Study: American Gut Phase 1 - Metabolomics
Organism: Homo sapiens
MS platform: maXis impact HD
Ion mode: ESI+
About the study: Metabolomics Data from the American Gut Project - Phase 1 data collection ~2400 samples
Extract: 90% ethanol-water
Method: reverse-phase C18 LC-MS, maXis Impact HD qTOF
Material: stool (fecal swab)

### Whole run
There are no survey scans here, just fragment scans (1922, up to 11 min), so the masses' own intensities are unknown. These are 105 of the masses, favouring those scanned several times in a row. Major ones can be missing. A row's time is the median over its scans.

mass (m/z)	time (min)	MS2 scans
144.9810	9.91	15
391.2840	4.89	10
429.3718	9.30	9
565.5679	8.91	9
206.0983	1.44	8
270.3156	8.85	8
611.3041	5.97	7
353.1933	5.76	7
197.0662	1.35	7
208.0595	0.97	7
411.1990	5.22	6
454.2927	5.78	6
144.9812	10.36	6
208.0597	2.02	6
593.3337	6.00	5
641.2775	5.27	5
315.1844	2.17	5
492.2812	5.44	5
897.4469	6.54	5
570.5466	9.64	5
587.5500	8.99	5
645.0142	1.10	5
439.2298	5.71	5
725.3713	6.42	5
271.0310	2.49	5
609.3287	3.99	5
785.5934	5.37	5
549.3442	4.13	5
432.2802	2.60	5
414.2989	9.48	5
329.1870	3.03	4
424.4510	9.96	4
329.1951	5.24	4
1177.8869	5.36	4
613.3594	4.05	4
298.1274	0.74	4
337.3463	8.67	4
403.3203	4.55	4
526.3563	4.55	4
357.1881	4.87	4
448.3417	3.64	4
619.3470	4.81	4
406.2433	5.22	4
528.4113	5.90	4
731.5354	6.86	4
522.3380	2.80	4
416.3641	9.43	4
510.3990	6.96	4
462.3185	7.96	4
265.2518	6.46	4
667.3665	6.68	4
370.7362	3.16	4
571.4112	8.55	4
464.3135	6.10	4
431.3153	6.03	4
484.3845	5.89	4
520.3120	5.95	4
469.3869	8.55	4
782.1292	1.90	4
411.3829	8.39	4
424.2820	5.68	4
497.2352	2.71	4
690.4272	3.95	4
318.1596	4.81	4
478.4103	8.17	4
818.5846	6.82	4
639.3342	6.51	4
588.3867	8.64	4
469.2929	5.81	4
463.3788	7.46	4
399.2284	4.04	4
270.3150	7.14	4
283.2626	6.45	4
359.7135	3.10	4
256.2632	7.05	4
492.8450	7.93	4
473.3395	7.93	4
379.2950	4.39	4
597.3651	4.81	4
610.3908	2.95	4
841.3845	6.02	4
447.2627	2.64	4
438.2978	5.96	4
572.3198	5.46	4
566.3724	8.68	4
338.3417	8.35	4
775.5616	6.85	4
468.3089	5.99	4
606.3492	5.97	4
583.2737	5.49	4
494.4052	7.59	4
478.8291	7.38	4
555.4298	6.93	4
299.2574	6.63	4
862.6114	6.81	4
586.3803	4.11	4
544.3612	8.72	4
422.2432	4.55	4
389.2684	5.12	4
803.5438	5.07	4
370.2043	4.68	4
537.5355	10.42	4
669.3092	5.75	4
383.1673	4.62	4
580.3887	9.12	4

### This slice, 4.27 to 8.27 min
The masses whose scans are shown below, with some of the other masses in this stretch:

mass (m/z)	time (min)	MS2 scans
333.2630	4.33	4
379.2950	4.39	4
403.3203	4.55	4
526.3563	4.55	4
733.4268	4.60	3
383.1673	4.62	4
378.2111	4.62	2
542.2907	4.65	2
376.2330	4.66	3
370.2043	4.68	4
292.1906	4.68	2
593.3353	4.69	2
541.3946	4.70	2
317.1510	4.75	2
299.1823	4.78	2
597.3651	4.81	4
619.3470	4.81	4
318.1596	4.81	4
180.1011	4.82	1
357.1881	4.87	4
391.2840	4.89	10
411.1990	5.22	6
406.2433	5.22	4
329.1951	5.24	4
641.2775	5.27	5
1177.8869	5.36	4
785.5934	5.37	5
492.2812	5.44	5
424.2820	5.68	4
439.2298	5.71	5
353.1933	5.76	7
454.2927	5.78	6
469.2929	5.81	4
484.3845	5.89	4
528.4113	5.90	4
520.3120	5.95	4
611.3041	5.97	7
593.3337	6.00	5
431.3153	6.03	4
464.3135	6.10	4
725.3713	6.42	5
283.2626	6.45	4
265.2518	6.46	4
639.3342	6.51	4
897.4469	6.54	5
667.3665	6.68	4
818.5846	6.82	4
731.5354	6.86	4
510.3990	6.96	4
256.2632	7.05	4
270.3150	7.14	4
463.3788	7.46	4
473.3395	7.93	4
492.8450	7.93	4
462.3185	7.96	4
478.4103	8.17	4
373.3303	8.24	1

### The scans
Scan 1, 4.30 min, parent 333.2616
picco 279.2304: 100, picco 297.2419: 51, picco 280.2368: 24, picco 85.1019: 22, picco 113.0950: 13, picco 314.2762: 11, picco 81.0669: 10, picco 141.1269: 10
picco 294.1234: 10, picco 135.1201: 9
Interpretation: Best ion formula, uncertain: C18H37O5+. This scan alone may not settle the call.
Structure candidates for C18H36O5 [M+H]+, most likely first: Isophloionolic acid, O=C(O)CCCCCCCC(O)C(O)CCCCCCCCO, p=0.11; 9,10,12-trihydroxyoctadecanoic acid, CCCCCCC(O)CC(O)C(O)CCCCCCCC(=O)O, p=0.04; something else, p=0.85

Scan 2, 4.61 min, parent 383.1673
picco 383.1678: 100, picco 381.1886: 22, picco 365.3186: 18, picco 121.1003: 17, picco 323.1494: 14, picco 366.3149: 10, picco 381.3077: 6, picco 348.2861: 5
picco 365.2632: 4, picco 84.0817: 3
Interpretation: Fragments with one fitting formula: 121.1003 C9H13+. No formula scored well. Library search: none.

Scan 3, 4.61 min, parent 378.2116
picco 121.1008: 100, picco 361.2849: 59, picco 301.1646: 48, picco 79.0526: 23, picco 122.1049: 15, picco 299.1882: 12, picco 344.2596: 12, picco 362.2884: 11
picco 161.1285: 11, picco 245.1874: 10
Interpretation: Best ion formula, uncertain: C17H32NO8+. This scan alone may not settle the call.

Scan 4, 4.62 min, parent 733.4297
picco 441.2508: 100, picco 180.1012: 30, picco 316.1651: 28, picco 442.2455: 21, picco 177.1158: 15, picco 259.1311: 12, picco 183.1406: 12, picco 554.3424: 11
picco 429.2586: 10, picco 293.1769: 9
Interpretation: No formula scored well. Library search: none.

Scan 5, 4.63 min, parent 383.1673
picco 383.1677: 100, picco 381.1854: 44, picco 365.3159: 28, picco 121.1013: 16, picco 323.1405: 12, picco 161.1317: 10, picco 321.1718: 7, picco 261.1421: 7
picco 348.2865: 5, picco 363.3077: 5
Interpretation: Best ion formula, uncertain: C17H28NaO8+. This scan alone may not settle the call.

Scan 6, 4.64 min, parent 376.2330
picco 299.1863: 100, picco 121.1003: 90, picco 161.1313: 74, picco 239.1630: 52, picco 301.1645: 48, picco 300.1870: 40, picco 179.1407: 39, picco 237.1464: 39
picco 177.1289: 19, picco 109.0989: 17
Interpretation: Ion formula C18H34NO7+; adduct and structure open. This scan alone may not settle the call.

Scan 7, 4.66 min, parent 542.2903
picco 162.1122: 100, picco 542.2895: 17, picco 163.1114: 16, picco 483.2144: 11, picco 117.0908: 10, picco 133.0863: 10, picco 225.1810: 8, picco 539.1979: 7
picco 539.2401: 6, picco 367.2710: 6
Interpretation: Losses from the precursor: C3H9N to 483.2144. Fragments with one fitting formula: 163.1114 C11H15O+, 162.1122 C7H16NO3+, 117.0908 C6H13O2+. No formula scored well. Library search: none.

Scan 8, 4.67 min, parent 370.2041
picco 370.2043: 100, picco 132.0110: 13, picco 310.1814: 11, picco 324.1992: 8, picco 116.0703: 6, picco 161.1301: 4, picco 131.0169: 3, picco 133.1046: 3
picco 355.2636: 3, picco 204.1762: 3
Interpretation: Losses from the precursor: C2H4O2 to 310.1814. Peaks explained: 310.1814 C17H28NO2S+, 132.0110 C4H6NO2S+, 116.0703 C5H10NO2+. Best ion formula, uncertain: C19H32NO4S+.

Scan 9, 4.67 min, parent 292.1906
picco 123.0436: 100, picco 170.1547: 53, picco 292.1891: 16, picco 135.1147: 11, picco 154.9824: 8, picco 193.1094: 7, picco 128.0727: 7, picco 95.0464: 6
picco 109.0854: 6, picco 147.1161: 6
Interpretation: Assigned product ions: 147.1161 C11H15+, 123.0436 C7H7O2+. Ion formula C17H26NO3+; adduct and structure open.

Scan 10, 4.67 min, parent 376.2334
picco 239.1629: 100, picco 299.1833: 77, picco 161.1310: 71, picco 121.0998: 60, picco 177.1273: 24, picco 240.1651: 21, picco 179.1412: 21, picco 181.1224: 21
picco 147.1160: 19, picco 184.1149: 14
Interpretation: C18H34NO7+; most likely C18H30O7 as [M+NH4]+. No structure assigned. This scan alone may not settle the call.

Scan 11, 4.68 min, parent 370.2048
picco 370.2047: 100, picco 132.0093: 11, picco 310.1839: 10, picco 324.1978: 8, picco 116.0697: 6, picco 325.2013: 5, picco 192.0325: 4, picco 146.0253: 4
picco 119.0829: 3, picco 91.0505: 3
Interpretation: Losses from the precursor: CH2O2 to 324.1978. Best ion formula, uncertain: C19H32NO4S+. This scan alone may not settle the call.

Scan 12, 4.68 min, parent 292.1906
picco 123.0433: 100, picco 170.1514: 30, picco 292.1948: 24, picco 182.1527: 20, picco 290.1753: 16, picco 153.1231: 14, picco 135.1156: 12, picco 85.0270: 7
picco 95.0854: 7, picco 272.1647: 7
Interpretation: C17H26NO3+; most likely C17H25NO3 as [M+H]+. No structure assigned.
Structure candidates for C17H25NO3 [M+H]+, most likely first: N-[(3,4-dihydroxyphenyl)methyl]-8-methylnon-6-enamide, CC(C)C=CCCCCC(=O)NCc1ccc(O)c(O)c1, p=0.15; something else, p=0.85

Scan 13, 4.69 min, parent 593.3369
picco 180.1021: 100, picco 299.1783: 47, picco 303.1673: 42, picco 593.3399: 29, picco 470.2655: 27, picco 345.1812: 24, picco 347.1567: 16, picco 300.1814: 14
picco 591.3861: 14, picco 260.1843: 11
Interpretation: No formula scored well. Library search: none.

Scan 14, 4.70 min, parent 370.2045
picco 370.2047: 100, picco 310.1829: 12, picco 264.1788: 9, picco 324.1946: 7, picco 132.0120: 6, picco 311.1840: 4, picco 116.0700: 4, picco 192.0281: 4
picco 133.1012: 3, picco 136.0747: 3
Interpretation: Losses from the precursor: C2H4O2 to 310.1829. Best ion formula, uncertain: C19H32NO4S+. This scan alone may not settle the call.

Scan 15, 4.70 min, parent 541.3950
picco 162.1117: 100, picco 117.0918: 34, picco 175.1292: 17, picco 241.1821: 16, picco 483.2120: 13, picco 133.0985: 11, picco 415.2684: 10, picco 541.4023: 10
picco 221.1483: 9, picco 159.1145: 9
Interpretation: Best ion formula, uncertain: C27H57O10+. This scan alone may not settle the call. Some main peaks are unassigned, so the spectrum may be mixed.

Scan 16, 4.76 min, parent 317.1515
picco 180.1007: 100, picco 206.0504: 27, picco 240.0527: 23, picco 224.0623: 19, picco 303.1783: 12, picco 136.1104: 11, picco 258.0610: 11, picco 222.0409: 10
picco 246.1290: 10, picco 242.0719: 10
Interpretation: No formula scored well. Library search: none.

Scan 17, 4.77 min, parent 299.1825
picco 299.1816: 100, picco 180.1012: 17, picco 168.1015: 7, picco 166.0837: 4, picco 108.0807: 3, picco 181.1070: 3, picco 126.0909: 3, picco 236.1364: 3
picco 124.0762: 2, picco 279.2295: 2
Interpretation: Fragments with one fitting formula: 126.0909 C7H12NO+, 108.0807 C7H10N+. No formula scored well. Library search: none.

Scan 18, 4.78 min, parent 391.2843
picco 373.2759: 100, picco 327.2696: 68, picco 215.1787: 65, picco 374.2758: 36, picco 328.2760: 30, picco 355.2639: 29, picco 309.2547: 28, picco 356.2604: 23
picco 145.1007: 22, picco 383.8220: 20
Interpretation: Ion formula C24H39O4+; adduct and structure open.

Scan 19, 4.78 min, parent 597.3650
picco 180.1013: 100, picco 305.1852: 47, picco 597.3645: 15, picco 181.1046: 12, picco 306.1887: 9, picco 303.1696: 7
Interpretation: Likely Stercobilinogen, CCC1C(=O)NC(Cc2[nH]c(Cc3[nH]c(CC4NC(=O)C(C)C4CC)c(C)c3CCC(=O)O)c(CCC(=O)O)c2C)C1C (C33H48N4O6, [M+H]+). Likely class: Tetrapyrroles and derivatives.
Structure candidates for C33H48N4O6 [M+H]+, most likely first: Stercobilinogen, CCC1C(=O)NC(Cc2[nH]c(Cc3[nH]c(CC4NC(=O)C(C)C4CC)c(C)c3CCC(=O)O)c(CCC(=O)O)c2C)C1C, p=0.72; something else, p=0.28

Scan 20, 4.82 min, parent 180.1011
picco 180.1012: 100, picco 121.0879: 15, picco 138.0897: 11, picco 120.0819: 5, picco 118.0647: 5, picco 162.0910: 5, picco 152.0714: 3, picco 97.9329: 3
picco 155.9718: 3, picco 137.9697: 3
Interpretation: Assigned product ions: 138.0897 C8H12NO+, 118.0647 C8H8N+. C10H14NO2+; most likely C10H13NO2 as [M+H]+. No structure assigned.
Structure candidates for C10H13NO2 [M+H]+, most likely first: phenacetin, CCOc1ccc(NC(C)=O)cc1, p=0.29; something else, p=0.71

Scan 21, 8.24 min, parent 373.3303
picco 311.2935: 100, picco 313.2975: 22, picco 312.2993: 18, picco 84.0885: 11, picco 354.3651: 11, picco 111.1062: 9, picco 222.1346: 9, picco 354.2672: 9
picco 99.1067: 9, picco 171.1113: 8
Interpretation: C22H45O4+; most likely C22H44O4 as [M+H]+. No structure assigned. Likely class: Fatty Acyls.
Structure candidates for C22H44O4 [M+H]+, most likely first: 2-(2-hydroxyethoxy)ethyl octadecanoate, CCCCCCCCCCCCCCCCCC(=O)OCCOCCO, p=0.50; something else, p=0.50

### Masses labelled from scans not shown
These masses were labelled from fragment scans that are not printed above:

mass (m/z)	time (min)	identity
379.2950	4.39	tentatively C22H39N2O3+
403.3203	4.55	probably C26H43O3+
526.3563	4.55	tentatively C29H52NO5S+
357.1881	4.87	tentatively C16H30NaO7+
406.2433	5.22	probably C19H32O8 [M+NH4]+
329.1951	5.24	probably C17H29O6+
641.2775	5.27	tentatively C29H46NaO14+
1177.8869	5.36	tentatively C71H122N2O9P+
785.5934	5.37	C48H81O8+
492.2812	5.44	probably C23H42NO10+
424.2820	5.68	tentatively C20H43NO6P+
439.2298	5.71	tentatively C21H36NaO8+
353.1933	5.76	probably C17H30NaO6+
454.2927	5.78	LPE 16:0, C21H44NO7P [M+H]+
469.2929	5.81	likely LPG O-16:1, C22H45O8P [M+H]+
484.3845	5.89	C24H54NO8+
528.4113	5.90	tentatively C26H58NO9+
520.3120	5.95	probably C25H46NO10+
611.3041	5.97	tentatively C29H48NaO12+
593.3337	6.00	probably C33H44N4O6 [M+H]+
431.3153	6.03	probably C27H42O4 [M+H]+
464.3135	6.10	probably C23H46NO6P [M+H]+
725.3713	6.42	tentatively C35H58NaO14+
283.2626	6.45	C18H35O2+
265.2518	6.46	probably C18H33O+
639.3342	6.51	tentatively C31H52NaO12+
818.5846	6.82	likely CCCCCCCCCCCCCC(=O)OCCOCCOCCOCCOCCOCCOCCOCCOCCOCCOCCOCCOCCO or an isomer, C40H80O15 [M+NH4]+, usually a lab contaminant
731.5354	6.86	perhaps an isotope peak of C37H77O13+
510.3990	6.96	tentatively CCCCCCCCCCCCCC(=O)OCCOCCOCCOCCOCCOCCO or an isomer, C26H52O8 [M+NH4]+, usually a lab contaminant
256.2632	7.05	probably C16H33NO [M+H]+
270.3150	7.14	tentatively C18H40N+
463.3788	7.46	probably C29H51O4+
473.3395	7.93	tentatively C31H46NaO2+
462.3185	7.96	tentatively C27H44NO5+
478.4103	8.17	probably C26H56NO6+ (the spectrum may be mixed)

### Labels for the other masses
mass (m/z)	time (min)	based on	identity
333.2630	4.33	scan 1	tentatively C18H37O5+
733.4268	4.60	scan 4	not assigned
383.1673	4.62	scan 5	tentatively C17H28NaO8+
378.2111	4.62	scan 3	tentatively C17H32NO8+
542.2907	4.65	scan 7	not assigned
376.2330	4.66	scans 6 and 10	probably C18H30O7 [M+NH4]+
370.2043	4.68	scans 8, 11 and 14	tentatively C19H32NO4S+
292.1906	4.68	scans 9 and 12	probably C17H25NO3 [M+H]+
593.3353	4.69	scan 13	not assigned
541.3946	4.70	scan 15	tentatively C27H57O10+ (the spectrum may be mixed)
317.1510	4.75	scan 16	not assigned
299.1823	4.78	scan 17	not assigned
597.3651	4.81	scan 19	likely Stercobilinogen, C33H48N4O6 [M+H]+
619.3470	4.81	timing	probably [M+Na]+ of the molecule that gives 597.3651 (likely Stercobilinogen)
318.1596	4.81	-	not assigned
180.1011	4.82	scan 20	probably C10H13NO2 [M+H]+
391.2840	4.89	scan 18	probably C24H39O4+
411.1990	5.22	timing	probably [M+Na]+ of the molecule that gives 406.2433 (C19H32O8)
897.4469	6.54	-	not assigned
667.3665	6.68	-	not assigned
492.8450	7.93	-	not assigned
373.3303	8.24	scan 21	probably C22H44O4 [M+H]+

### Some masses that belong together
- At 4.81 min, 2 masses probably come from one molecule, likely Stercobilinogen (C33H48N4O6): 597.3651 [M+H]+ and 619.3470 [M+Na]+.
- At 5.22 min, 2 masses probably come from one molecule, C19H32O8: 406.2433 [M+NH4]+ and 411.1990 [M+Na]+.